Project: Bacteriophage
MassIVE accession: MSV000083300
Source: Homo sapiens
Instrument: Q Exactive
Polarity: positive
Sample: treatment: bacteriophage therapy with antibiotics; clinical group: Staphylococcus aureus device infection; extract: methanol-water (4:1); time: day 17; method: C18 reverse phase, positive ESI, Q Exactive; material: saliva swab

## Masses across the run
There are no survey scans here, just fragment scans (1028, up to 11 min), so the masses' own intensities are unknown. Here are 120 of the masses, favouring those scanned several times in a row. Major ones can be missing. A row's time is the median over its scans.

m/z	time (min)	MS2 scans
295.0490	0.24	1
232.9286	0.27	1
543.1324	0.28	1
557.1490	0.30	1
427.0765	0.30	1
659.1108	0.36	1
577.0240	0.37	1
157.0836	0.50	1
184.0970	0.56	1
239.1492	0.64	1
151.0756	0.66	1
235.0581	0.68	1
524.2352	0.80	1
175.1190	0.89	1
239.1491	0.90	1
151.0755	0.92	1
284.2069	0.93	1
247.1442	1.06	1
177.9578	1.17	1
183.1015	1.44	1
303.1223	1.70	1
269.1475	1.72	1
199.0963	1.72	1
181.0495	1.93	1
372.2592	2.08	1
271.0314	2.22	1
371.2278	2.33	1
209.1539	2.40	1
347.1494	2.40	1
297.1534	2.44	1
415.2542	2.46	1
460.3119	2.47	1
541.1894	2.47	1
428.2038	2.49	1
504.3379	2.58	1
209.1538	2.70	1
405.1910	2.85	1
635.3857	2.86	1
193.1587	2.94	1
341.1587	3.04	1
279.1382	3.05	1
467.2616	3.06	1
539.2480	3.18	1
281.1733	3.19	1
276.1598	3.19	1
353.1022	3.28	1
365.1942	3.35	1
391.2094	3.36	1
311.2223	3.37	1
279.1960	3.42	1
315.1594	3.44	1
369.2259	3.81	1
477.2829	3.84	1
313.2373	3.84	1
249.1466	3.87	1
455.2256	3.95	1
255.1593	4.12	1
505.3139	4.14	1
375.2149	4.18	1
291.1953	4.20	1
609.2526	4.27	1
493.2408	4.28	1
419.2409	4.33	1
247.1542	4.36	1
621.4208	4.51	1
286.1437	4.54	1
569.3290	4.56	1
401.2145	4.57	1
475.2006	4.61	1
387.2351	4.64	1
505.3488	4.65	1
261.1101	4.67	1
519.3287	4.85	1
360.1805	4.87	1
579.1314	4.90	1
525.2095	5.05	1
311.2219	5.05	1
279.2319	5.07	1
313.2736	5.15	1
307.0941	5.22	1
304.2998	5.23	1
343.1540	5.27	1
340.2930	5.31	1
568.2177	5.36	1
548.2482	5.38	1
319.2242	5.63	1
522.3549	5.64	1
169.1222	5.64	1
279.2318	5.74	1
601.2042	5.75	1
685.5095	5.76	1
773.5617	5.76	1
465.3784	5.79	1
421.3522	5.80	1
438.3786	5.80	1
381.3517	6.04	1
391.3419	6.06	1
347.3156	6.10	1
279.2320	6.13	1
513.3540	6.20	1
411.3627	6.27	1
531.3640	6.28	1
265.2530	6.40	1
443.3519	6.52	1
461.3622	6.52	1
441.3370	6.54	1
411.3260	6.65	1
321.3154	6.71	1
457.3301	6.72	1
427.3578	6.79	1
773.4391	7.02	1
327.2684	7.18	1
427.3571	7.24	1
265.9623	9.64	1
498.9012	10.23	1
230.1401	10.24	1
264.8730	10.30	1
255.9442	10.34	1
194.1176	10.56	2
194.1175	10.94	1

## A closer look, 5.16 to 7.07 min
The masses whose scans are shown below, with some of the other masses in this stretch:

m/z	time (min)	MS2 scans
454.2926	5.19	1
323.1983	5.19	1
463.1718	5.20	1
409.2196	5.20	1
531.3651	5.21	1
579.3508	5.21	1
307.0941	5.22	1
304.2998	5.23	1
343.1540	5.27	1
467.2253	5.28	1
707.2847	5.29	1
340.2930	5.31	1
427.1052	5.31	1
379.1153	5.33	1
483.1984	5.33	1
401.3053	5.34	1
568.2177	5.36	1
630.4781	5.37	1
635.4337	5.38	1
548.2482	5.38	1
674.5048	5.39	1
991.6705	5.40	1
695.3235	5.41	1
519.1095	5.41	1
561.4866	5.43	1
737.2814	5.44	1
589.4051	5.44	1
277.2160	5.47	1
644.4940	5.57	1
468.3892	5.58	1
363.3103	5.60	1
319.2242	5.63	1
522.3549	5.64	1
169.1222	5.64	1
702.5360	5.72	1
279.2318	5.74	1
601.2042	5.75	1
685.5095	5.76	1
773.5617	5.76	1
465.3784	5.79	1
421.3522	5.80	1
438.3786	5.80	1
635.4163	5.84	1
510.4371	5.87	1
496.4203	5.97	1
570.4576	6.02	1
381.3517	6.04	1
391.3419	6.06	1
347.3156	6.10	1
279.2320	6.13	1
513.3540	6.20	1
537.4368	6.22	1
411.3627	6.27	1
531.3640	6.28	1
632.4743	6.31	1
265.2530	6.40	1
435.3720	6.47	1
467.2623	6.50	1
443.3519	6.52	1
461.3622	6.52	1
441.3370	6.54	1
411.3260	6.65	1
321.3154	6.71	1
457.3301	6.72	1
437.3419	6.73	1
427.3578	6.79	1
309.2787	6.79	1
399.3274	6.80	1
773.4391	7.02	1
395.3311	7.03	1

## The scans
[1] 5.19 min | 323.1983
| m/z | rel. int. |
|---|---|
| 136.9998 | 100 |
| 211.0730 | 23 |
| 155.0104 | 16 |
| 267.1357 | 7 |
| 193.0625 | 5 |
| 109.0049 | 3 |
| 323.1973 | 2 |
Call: [M+H]+ of C15H31O5P, probably butyl 3-dibutoxyphosphorylpropanoate, CCCCOC(=O)CCP(=O)(OCCCC)OCCCC. Estimated probability 0.73.
Candidates for C15H31O5P [M+H]+, with the chance of each:
- 0.73 butyl 3-dibutoxyphosphorylpropanoate, CCCCOC(=O)CCP(=O)(OCCCC)OCCCC
- 0.27 none of these
Peaks:
- 136.9998 C3H6O4P+ (C12H26O lost)
- 155.0104 C3H8O5P+ (C12H24 lost)
- 193.0625 C7H14O4P+ (C8H18O lost)
- 211.0730 C7H16O5P+ (C8H16 lost)
- 267.1357 C11H24O5P+ (C4H8 lost)
- 323.1973 C15H32O5P+ (precursor)

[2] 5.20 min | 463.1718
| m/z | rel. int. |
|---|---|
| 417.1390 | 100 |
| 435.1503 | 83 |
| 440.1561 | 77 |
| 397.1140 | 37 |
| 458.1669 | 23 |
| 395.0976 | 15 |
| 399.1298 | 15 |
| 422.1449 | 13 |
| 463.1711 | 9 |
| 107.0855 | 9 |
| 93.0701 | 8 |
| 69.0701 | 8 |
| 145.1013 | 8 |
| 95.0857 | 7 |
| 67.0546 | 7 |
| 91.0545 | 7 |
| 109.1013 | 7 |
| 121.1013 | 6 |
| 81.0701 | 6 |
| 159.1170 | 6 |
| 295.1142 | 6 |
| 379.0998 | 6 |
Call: Small ions: 159.1170 C12H15+, 145.1013 C11H13+, 121.1013 C9H13+, 109.1013 C8H13+, 107.0855 C8H11+, 95.0857 C7H11+, 93.0701 C7H9+, 91.0545 C7H7+, 81.0701 C6H9+, 69.0701 C5H9+, 67.0546 C5H7+.

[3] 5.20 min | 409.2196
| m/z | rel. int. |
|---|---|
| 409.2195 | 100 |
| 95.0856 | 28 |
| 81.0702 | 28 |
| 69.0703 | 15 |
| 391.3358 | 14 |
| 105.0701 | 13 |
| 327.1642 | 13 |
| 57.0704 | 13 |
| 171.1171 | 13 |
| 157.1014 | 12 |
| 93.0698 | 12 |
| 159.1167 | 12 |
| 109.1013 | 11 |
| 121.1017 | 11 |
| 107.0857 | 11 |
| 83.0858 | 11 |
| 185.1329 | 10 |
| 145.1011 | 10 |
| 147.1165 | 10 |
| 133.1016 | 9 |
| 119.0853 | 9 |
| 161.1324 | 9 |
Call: C20H34NaO7+; most likely C20H34O7 as [M+Na]+. No structure assigned. A better scan would help confirm this. Estimated probability 0.85.
Peaks:
- 57.0704 C4H9+
- 69.0703 C5H9+
- 81.0702 C6H9+
- 83.0858 C6H11+
- 93.0698 C7H9+
- 95.0856 C7H11+
- 105.0701 C8H9+
- 107.0857 C8H11+
- 109.1013 C8H13+
- 119.0853 C9H11+
- 121.1017 C9H13+
- 133.1016 C10H13+
- 145.1011 C11H13+
- 147.1165 C11H15+
- 157.1014 C12H13+
- 159.1167 C12H15+
- 161.1324 C12H17+
- 171.1171 C13H15+
- 185.1329 C14H17+
- 409.2195 C20H34NaO7+ (precursor)

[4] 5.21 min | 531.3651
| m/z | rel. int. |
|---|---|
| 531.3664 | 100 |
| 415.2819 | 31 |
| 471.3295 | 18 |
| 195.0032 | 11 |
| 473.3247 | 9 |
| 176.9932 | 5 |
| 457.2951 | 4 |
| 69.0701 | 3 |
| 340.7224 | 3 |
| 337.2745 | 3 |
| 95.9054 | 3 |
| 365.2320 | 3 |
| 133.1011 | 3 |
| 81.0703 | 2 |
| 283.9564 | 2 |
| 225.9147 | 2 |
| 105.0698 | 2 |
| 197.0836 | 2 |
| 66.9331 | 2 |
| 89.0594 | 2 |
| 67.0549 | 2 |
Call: Ion formula probably C30H52NaO6+. Estimated probability 0.74.
Candidates for C30H52O6 [M+Na]+, with the chance of each:
- 0.13 CC1=C(CCC2C(C)(O)CCC3OC(C)(C)C(O)CCC32C)C(C)(CC=CC(C)(C)OO)C(O)CC1
- 0.09 CCC(C)(C)C(=O)OC1CCC2(C)C(C1)CC(O)C1C2CC(O)C2(C)C(C(C)CCCOO)CCC12
- 0.04 C=C(OO)C(C)CCC1(C)C(CCC2C(C)(O)CCC3OC(C)(C)C(O)CCC32C)=C(C)CCC1O
- 0.74 none of these
Peaks:
- 67.0549 C5H7+
- 69.0701 C5H9+
- 81.0703 C6H9+
- 105.0698 C8H9+
- 133.1011 C10H13+
- 337.2745 C21H37O3+ (C9H15NaO3 lost)
- 365.2320 C21H33O5+ (C9H19NaO lost)
- 415.2819 C24H40NaO4+ (C6H12O2 lost)
- 473.3247 C27H46NaO5+ (C3H6O lost)
- 531.3664 C30H52NaO6+ (precursor)

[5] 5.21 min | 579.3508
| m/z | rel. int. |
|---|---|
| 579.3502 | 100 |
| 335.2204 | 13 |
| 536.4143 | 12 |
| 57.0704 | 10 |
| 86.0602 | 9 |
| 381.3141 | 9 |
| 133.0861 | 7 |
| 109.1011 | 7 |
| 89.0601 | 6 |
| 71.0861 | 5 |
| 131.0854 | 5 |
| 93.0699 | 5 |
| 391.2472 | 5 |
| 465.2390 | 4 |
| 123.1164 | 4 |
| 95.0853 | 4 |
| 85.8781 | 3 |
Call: Ion formula probably C30H52NaO9+. Another ion of the same compound would help confirm this. Estimated probability 0.72.
Peaks:
- 57.0704 C4H9+
- 71.0861 C5H11+
- 89.0601 C4H9O2+
- 93.0699 C7H9+
- 95.0853 C7H11+
- 109.1011 C8H13+
- 123.1164 C9H15+
- 131.0854 C10H11+
- 133.0861 C6H13O3+
- 335.2204 C18H32NaO4+
- 381.3141 C25H42NaO+ (C5H10O8 lost)
- 391.2472 C23H35O5+
- 579.3502 C30H52NaO9+ (precursor)

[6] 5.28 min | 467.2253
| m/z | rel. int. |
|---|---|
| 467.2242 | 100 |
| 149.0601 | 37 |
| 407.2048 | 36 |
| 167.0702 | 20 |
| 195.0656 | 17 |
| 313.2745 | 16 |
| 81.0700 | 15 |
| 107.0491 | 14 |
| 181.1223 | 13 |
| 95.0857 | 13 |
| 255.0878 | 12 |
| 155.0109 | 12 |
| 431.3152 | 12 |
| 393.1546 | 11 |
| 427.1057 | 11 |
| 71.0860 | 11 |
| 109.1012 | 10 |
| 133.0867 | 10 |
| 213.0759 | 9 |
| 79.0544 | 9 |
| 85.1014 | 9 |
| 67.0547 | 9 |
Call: Neutral losses: C2H4O2 to 407.2048. Small ions: 109.1012 C8H13+, 107.0491 C7H7O+, 95.0857 C7H11+, 85.1014 C6H13+, 81.0700 C6H9+, 79.0544 C6H7+, 71.0860 C5H11+, 67.0547 C5H7+.

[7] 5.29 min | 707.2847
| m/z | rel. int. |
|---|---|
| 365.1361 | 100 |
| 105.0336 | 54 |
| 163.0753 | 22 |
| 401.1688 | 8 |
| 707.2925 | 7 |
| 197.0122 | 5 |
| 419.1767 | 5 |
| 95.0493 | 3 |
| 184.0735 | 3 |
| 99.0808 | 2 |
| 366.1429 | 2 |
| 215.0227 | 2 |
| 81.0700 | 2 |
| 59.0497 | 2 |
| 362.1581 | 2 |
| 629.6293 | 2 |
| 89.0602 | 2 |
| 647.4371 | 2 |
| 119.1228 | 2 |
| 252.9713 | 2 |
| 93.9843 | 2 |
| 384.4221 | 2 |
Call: Tentative formulas, best first: C34H47N2O12S+ 0.08.

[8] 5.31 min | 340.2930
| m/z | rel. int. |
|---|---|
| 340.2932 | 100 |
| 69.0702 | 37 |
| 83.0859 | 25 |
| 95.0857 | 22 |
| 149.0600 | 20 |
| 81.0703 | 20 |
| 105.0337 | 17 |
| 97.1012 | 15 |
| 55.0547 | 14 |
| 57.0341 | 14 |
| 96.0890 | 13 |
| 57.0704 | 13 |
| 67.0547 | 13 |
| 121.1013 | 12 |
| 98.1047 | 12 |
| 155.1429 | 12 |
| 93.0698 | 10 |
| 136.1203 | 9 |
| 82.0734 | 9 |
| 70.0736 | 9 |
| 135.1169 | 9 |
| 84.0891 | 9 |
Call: Probably MG 18:1, C21H40O4, as [M+H-H2O]+. What was isolated is the M+1 isotope of that ion. Estimated probability 0.77.

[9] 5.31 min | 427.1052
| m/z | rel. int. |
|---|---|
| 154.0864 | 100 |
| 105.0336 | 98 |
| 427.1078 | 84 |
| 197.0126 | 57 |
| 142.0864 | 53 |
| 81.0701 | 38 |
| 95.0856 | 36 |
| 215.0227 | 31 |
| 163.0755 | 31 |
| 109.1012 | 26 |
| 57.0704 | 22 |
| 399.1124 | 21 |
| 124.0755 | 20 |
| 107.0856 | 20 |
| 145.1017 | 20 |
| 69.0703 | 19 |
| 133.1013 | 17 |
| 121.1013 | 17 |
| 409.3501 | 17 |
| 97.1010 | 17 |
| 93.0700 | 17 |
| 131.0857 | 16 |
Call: Small ions: 154.0864 C8H12NO2+, 145.1017 C11H13+, 142.0864 C7H12NO2+, 133.1013 C10H13+, 131.0857 C10H11+, 124.0755 C7H10NO+, 121.1013 C9H13+, 109.1012 C8H13+, 107.0856 C8H11+, 97.1010 C7H13+, 95.0856 C7H11+, 93.0700 C7H9+, 81.0701 C6H9+, 69.0703 C5H9+, 57.0704 C4H9+.

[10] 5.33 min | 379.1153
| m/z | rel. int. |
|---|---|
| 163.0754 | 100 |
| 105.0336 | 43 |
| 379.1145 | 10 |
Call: Ion formula probably C20H20NaO6+. Estimated probability 0.68.
Peaks:
- 105.0336 C7H5O+
- 163.0754 C10H11O2+
- 379.1145 C20H20NaO6+ (precursor)

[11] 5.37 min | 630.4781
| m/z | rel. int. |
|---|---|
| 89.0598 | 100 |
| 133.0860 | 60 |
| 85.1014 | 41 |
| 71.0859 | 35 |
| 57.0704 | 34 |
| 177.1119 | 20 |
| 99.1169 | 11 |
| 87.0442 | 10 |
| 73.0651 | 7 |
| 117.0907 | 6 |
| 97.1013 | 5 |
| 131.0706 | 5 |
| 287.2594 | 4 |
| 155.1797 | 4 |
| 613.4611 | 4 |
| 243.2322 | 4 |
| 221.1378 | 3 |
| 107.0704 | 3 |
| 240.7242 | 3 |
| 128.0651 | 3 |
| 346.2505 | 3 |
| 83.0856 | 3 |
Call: Tentatively CCCCCCCCCCCOCCOCCOCCOCCOCCOCCOCCOCCOCCOCCO or a related isomer (C31H64O11, [M+NH4]+). Estimated probability 0.61.
Peaks:
- 57.0704 C4H9+
- 71.0859 C5H11+
- 73.0651 C4H9O+
- 85.1014 C6H13+
- 87.0442 C4H7O2+
- 89.0598 C4H9O2+
- 97.1013 C7H13+
- 99.1169 C7H15+
- 117.0907 C6H13O2+
- 131.0706 C6H11O3+
- 133.0860 C6H13O3+
- 155.1797 C11H23+
- 177.1119 C8H17O4+

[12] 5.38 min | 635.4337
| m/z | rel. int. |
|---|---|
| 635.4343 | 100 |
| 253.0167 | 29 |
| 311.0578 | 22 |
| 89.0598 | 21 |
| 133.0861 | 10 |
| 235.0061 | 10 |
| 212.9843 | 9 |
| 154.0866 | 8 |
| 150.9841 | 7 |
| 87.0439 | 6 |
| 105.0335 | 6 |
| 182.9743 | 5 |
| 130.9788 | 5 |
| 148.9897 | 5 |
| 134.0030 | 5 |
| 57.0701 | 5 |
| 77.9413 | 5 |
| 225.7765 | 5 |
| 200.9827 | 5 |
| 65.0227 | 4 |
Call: Elutes with scan 11, and together they fit one molecule, C31H64O11, as [M+NH4]+ there and [M+Na]+ here. Tentatively CCCCCCCCCCCOCCOCCOCCOCCOCCOCCOCCOCCOCCOCCO or a related isomer (C31H64O11, [M+Na]+). Another ion of the same compound would help confirm this. Estimated probability 0.55.
Peaks:
- 57.0701 C4H9+
- 65.0227 CH5O3+
- 87.0439 C4H7O2+
- 89.0598 C4H9O2+
- 105.0335 C7H5O+
- 133.0861 C6H13O3+
- 311.0578 C8H16NaO11+
- 635.4343 C31H64NaO11+ (precursor)

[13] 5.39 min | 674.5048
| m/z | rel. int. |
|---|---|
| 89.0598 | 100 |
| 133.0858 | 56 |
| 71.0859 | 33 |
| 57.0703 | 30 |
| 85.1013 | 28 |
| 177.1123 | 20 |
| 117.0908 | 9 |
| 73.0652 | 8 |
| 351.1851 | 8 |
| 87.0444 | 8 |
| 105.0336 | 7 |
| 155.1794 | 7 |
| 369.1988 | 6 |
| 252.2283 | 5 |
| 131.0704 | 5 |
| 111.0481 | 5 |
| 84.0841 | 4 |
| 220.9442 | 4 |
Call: Tentatively CCCCCCCCCCCOCCOCCOCCOCCOCCOCCOCCOCCOCCOCCOCCO or a related isomer (C33H68O12, [M+NH4]+). Estimated probability 0.65.
Peaks:
- 57.0703 C4H9+
- 71.0859 C5H11+
- 73.0652 C4H9O+
- 85.1013 C6H13+
- 87.0444 C4H7O2+
- 89.0598 C4H9O2+
- 105.0336 C7H5O+
- 117.0908 C6H13O2+
- 131.0704 C6H11O3+
- 133.0858 C6H13O3+
- 155.1794 C11H23+
- 177.1123 C8H17O4+

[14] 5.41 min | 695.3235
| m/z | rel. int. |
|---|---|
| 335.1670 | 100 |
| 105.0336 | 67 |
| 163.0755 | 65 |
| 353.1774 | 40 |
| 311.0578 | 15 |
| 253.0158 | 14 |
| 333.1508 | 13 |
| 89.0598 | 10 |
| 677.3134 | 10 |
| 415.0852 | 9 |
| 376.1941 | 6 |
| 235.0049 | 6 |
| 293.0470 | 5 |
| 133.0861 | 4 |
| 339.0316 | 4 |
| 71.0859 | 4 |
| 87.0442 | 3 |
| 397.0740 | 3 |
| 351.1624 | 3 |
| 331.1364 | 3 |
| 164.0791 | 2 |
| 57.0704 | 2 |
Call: Small ions: 89.0598 C4H9O2+. Tentative formulas, best first: C30H51N2O16+ 0.37.

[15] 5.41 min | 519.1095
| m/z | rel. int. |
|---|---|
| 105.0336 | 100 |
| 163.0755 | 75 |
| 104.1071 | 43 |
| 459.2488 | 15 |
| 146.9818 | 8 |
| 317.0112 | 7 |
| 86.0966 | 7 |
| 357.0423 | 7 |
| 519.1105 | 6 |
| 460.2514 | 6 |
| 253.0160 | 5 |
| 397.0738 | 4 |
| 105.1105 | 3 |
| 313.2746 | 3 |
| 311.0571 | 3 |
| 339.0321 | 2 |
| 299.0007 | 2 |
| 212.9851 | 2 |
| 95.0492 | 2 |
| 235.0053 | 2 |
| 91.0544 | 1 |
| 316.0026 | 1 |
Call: Small ions: 104.1071 C5H14NO+, 86.0966 C5H12N+. Possible markers: 104.1071 (choline).

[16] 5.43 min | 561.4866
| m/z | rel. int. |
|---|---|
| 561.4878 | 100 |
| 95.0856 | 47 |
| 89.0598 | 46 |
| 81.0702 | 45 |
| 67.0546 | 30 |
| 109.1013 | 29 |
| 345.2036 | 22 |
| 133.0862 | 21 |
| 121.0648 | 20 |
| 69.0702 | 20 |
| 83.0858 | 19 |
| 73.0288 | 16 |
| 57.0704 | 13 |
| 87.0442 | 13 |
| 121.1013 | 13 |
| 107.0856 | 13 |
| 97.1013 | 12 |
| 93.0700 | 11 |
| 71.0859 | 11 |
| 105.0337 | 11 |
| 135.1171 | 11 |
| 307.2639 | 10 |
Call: Ion formula probably C36H65O4+. Estimated probability 0.56.
Peaks:
- 57.0704 C4H9+
- 67.0546 C5H7+
- 69.0702 C5H9+
- 71.0859 C5H11+
- 73.0288 C3H5O2+
- 81.0702 C6H9+
- 83.0858 C6H11+
- 87.0442 C4H7O2+
- 93.0700 C7H9+
- 95.0856 C7H11+
- 97.1013 C7H13+
- 105.0337 C7H5O+
- 107.0856 C8H11+
- 109.1013 C8H13+
- 121.0648 C8H9O+
- 121.1013 C9H13+
- 135.1171 C10H15+
- 307.2639 C20H35O2+
- 561.4878 C36H65O4+ (precursor)

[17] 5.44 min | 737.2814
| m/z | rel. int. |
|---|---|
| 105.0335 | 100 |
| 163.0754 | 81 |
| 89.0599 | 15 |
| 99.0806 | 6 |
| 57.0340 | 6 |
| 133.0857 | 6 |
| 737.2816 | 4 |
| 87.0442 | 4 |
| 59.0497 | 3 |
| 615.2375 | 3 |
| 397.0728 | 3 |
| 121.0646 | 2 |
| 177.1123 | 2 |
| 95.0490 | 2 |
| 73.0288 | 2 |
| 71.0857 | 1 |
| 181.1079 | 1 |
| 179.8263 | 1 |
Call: Small ions: 133.0857 C6H13O3+, 99.0806 C6H11O+, 89.0599 C4H9O2+, 57.0340 C3H5O+. Tentative formulas, best first: C27H49N2O21+ 0.16.

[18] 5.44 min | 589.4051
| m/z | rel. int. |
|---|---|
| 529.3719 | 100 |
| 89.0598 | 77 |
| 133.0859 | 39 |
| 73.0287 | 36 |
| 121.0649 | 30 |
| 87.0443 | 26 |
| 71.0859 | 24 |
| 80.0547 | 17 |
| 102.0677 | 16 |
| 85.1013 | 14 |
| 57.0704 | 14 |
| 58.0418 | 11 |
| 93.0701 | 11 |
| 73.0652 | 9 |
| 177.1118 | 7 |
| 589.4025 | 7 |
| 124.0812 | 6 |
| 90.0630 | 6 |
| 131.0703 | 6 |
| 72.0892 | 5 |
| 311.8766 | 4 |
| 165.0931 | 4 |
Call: Small ions: 133.0859 C6H13O3+, 131.0703 C6H11O3+, 121.0649 C8H9O+, 93.0701 C7H9+, 89.0598 C4H9O2+, 87.0443 C4H7O2+, 85.1013 C6H13+, 73.0652 C4H9O+, 73.0287 C3H5O2+, 71.0859 C5H11+, 57.0704 C4H9+. Possible markers: 133.0859 (polyethylene glycol unit), 89.0598 (polyethylene glycol unit).

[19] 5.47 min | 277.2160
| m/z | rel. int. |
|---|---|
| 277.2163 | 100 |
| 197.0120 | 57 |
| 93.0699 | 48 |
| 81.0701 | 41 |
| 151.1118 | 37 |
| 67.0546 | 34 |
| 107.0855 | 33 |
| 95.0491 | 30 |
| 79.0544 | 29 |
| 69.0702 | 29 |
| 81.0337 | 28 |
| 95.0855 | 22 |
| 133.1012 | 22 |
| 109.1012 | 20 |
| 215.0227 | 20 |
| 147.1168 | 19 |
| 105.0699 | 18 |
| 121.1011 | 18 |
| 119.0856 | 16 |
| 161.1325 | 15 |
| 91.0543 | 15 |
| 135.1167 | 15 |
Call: Ion formula C18H29O2+; adduct and structure open. Estimated probability 1.00.
Peaks:
- 67.0546 C5H7+
- 69.0702 C5H9+
- 79.0544 C6H7+ (C12H22O2 lost)
- 81.0337 C5H5O+ (C13H24O lost)
- 81.0701 C6H9+ (C12H20O2 lost)
- 91.0543 C7H7+ (C11H22O2 lost)
- 93.0699 C7H9+ (C11H20O2 lost)
- 95.0491 C6H7O+ (C12H22O lost)
- 95.0855 C7H11+ (C11H18O2 lost)
- 105.0699 C8H9+ (C10H20O2 lost)
- 107.0855 C8H11+ (C10H18O2 lost)
- 109.1012 C8H13+ (C10H16O2 lost)
- 119.0856 C9H11+ (C9H18O2 lost)
- 121.1011 C9H13+ (C9H16O2 lost)
- 133.1012 C10H13+ (C8H16O2 lost)
- 135.1167 C10H15+ (C8H14O2 lost)
- 147.1168 C11H15+ (C7H14O2 lost)
- 151.1118 C10H15O+ (C8H14O lost)
- 161.1325 C12H17+ (C6H12O2 lost)
- 277.2163 C18H29O2+ (precursor)

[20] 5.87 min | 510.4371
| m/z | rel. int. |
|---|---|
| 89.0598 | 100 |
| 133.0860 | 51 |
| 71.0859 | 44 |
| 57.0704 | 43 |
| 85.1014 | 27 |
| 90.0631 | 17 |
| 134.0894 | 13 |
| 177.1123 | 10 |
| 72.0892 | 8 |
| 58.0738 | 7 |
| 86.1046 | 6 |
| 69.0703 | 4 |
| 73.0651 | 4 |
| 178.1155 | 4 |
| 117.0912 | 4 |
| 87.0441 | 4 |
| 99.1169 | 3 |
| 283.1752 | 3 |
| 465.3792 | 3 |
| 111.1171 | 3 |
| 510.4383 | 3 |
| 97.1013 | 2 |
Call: Tentatively CCCCCCCCCCCCCCCOCCOCCOCCOCCOCCOCCO or a related isomer (C27H56O7, [M+NH4]+). Estimated probability 0.53. Likely class: Organooxygen compounds.
Candidates for C27H56O7 [M+NH4]+, with the chance of each:
- 0.37 CCCCCCCCCCCCCCCOCCOCCOCCOCCOCCOCCO
- 0.63 none of these
Peaks:
- 57.0704 C4H9+
- 69.0703 C5H9+
- 71.0859 C5H11+
- 73.0651 C4H9O+
- 85.1014 C6H13+
- 510.4383 C27H60NO7+ (precursor)

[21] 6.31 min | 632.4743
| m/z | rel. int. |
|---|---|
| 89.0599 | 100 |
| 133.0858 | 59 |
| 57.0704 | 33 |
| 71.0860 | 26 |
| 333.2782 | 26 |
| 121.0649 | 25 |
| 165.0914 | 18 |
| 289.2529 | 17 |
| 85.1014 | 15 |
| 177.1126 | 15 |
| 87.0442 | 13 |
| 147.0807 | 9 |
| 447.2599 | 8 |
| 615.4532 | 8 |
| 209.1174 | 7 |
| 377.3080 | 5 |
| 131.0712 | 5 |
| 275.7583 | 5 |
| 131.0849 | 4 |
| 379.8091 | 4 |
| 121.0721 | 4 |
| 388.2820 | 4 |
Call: C34H66NO9+; most likely C34H62O9 as [M+NH4]+. No structure assigned. Estimated probability 0.96.
Peaks:
- 57.0704 C4H9+
- 71.0860 C5H11+
- 85.1014 C6H13+
- 87.0442 C4H7O2+
- 121.0649 C8H9O+
- 131.0712 C6H11O3+
- 131.0849 C10H11+
- 147.0807 C10H11O+
- 165.0914 C10H13O2+
- 209.1174 C12H17O3+
- 289.2529 C20H33O+
- 333.2782 C22H37O2+
- 447.2599 C22H39O9+ (C12H27N lost)

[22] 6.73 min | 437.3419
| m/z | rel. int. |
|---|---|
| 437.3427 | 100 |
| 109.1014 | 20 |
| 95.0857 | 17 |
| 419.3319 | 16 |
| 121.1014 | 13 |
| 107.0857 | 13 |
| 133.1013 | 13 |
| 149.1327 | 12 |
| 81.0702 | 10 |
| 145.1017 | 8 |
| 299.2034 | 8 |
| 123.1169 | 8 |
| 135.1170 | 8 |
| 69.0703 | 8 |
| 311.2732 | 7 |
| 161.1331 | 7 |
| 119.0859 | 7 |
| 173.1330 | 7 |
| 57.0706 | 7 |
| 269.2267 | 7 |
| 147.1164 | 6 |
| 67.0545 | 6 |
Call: Ion formula C30H45O2+; adduct and structure open. Estimated probability 0.99.
Peaks:
- 57.0706 C4H9+
- 67.0545 C5H7+
- 69.0703 C5H9+
- 81.0702 C6H9+
- 95.0857 C7H11+
- 107.0857 C8H11+
- 109.1014 C8H13+
- 119.0859 C9H11+
- 121.1014 C9H13+
- 123.1169 C9H15+
- 133.1013 C10H13+
- 135.1170 C10H15+
- 145.1017 C11H13+
- 147.1164 C11H15+
- 149.1327 C11H17+
- 161.1331 C12H17+
- 173.1330 C13H17+
- 269.2267 C20H29+ (C10H16O2 lost)
- 311.2732 C23H35+ (C7H10O2 lost)
- 419.3319 C30H43O+ (H2O lost)
- 437.3427 C30H45O2+ (precursor)

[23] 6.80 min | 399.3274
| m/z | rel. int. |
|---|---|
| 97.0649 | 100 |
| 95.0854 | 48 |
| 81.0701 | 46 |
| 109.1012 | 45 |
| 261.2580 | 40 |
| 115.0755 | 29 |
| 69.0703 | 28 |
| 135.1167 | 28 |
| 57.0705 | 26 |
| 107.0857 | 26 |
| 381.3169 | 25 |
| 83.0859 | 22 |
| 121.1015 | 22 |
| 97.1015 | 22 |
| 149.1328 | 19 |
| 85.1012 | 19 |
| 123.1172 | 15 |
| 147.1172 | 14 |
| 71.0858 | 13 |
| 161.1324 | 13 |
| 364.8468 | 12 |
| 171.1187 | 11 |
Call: Ion formula C27H43O2+; adduct and structure open. Estimated probability 0.93.
Candidates for C27H42O2 [M+H]+, with the chance of each:
- 0.07 Cholest-4-ene-3,6-dione, (8x,9x,14x)-, CC(C)CCCC(C)C1CCC2C3CC(=O)C4=CC(=O)CCC4(C)C3CCC12C
- 0.05 CC(C)CCCC(C)C1CCC2C3CC=C4C(=O)C(O)=CCC4(C)C3CCC12C
- 0.05 7-Oxo-cholestenone, CC(C)CCCC(C)C1CCC2C3C(=O)C=C4CC(=O)CCC4(C)C3CCC12C
- 0.04 CC(C)CCCC(C)C1CCC2C3CCC45OC4C(=O)C=CC5(C)C3CCC12C
- 0.79 none of these
Peaks:
- 57.0705 C4H9+
- 69.0703 C5H9+
- 71.0858 C5H11+
- 81.0701 C6H9+
- 83.0859 C6H11+
- 85.1012 C6H13+
- 95.0854 C7H11+
- 97.0649 C6H9O+
- 97.1015 C7H13+
- 107.0857 C8H11+
- 109.1012 C8H13+
- 115.0755 C6H11O2+
- 121.1015 C9H13+
- 123.1172 C9H15+
- 135.1167 C10H15+
- 147.1172 C11H15+
- 149.1328 C11H17+
- 161.1324 C12H17+
- 261.2580 C19H33+ (C8H10O2 lost)

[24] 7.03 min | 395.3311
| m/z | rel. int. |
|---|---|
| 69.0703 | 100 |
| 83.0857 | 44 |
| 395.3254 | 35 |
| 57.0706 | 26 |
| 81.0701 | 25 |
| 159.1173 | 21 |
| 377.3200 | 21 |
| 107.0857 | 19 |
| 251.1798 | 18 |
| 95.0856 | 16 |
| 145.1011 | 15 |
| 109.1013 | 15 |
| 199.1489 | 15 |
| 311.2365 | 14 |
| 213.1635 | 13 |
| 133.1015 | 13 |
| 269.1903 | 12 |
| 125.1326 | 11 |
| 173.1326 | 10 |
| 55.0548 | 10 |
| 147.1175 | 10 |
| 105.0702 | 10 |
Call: Ion formula C28H43O+; adduct and structure open. Estimated probability 1.00.
Candidates, with the chance of each:
- 0.11 Cerevisterol, CC(C)C(C)C=CC(C)C1CCC2C3=CC(O)C4(O)CC(O)CCC4(C)C3CCC21C as [M+H-2H2O]+
- 0.10 CC(C)=C(C)C=CC(C)C1CCC2C3=CC=C4CC(O)CCC4(C)C3CCC21C as [M+H]+
- 0.08 CC(C)=C(C)C=CC(C)C1CCC2C3=CC=C4CCCC(O)C4(C)C3CCC21C as [M+H]+
- 0.71 none of these
Peaks:
- 55.0548 C4H7+
- 57.0706 C4H9+
- 69.0703 C5H9+
- 81.0701 C6H9+
- 83.0857 C6H11+
- 95.0856 C7H11+
- 105.0702 C8H9+
- 107.0857 C8H11+
- 109.1013 C8H13+
- 125.1326 C9H17+
- 133.1015 C10H13+
- 145.1011 C11H13+
- 147.1175 C11H15+
- 159.1173 C12H15+
- 173.1326 C13H17+
- 199.1489 C15H19+ (C13H24O lost)
- 213.1635 C16H21+ (C12H22O lost)
- 251.1798 C19H23+ (C9H20O lost)
- 269.1903 C19H25O+ (C9H18 lost)
- 311.2365 C22H31O+ (C6H12 lost)
- 377.3200 C28H41+ (H2O lost)

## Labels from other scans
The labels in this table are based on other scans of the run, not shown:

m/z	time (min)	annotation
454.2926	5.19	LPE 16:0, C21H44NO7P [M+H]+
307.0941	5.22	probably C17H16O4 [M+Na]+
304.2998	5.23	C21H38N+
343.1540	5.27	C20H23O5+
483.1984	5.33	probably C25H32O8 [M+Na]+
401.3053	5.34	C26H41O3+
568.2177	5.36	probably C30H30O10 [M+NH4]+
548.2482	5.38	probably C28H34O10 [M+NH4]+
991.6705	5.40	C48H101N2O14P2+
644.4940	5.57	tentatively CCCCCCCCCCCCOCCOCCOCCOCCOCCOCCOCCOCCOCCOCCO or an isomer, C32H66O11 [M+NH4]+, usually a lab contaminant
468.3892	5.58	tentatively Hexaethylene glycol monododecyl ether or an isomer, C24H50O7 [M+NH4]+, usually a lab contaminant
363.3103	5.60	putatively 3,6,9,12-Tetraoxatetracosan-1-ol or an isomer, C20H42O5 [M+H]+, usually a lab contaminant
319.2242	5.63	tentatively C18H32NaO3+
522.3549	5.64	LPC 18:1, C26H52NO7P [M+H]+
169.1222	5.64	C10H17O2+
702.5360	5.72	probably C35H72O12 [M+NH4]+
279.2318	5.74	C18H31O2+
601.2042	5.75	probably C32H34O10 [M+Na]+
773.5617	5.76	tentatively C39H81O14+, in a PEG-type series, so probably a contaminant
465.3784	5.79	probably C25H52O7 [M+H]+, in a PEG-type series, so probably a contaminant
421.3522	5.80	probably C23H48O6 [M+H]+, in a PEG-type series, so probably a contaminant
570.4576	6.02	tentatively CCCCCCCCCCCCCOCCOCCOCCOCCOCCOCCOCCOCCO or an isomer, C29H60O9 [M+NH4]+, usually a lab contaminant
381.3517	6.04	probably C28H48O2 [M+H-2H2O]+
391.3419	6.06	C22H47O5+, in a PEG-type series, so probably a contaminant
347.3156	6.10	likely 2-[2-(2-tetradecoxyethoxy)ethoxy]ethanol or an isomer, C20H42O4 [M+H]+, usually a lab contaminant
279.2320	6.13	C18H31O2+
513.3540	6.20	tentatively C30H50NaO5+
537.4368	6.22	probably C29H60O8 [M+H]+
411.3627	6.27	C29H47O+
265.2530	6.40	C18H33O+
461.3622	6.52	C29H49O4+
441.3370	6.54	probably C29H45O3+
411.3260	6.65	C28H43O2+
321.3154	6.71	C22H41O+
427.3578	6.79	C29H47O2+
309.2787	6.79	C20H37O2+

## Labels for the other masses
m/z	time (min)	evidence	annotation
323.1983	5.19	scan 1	likely butyl 3-dibutoxyphosphorylpropanoate, C15H31O5P [M+H]+, usually a lab contaminant
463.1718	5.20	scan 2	unknown
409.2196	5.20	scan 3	probably C20H34O7 [M+Na]+
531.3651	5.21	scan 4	tentatively C30H52NaO6+
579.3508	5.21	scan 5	tentatively C30H52NaO9+
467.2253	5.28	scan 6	unknown
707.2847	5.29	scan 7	unknown
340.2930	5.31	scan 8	perhaps an isotope peak of C21H39O3+
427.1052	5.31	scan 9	unknown
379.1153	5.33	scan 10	tentatively C20H20NaO6+
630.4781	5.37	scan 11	tentatively CCCCCCCCCCCOCCOCCOCCOCCOCCOCCOCCOCCOCCOCCO or an isomer, C31H64O11 [M+NH4]+, usually a lab contaminant
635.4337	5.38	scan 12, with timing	probably [M+Na]+ of the molecule that gives 630.4781 (tentatively CCCCCCCCCCCOCCOCCOCCOCCOCCOCCOCCOCCOCCOCCO or an isomer), usually a lab contaminant
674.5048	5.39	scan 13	tentatively CCCCCCCCCCCOCCOCCOCCOCCOCCOCCOCCOCCOCCOCCOCCO or an isomer, C33H68O12 [M+NH4]+, usually a lab contaminant
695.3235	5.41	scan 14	unknown
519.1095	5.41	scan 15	unknown
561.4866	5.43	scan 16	tentatively C36H65O4+
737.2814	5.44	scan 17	unknown
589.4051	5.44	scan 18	unknown
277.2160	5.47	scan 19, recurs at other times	C18H29O2+ (perhaps background, or a peak's tail)
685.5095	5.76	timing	probably [M+H]+ of the molecule that gives 702.5360 (C35H72O12)
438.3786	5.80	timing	probably [M+NH4]+ of the molecule that gives 421.3522 (C23H48O6), in a PEG-type series, so probably a contaminant
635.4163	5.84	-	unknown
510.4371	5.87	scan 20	tentatively CCCCCCCCCCCCCCCOCCOCCOCCOCCOCCOCCO or an isomer, C27H56O7 [M+NH4]+, usually a lab contaminant
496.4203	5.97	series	probably an ethoxylated polymer, in a series with steps of C2H4O
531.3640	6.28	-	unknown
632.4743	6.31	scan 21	probably C34H62O9 [M+NH4]+
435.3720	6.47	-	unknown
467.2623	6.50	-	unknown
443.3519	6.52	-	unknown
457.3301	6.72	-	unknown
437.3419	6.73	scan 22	C30H45O2+
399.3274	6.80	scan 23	C27H43O2+
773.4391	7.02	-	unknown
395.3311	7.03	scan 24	C28H43O+

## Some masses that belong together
- At 5.37 min, 2 masses probably come from one molecule, tentatively CCCCCCCCCCCOCCOCCOCCOCCOCCOCCOCCOCCOCCOCCO or an isomer (C31H64O11), usually a lab contaminant: 630.4781 [M+NH4]+ and 635.4337 [M+Na]+.
- At 5.72 min, 2 masses probably come from one molecule, C35H72O12: 702.5360 [M+NH4]+ and 685.5095 [M+H]+.
- At 5.80 min, 2 masses probably come from one molecule, C23H48O6, in a PEG-type series, so probably a contaminant: 421.3522 [M+H]+ and 438.3786 [M+NH4]+.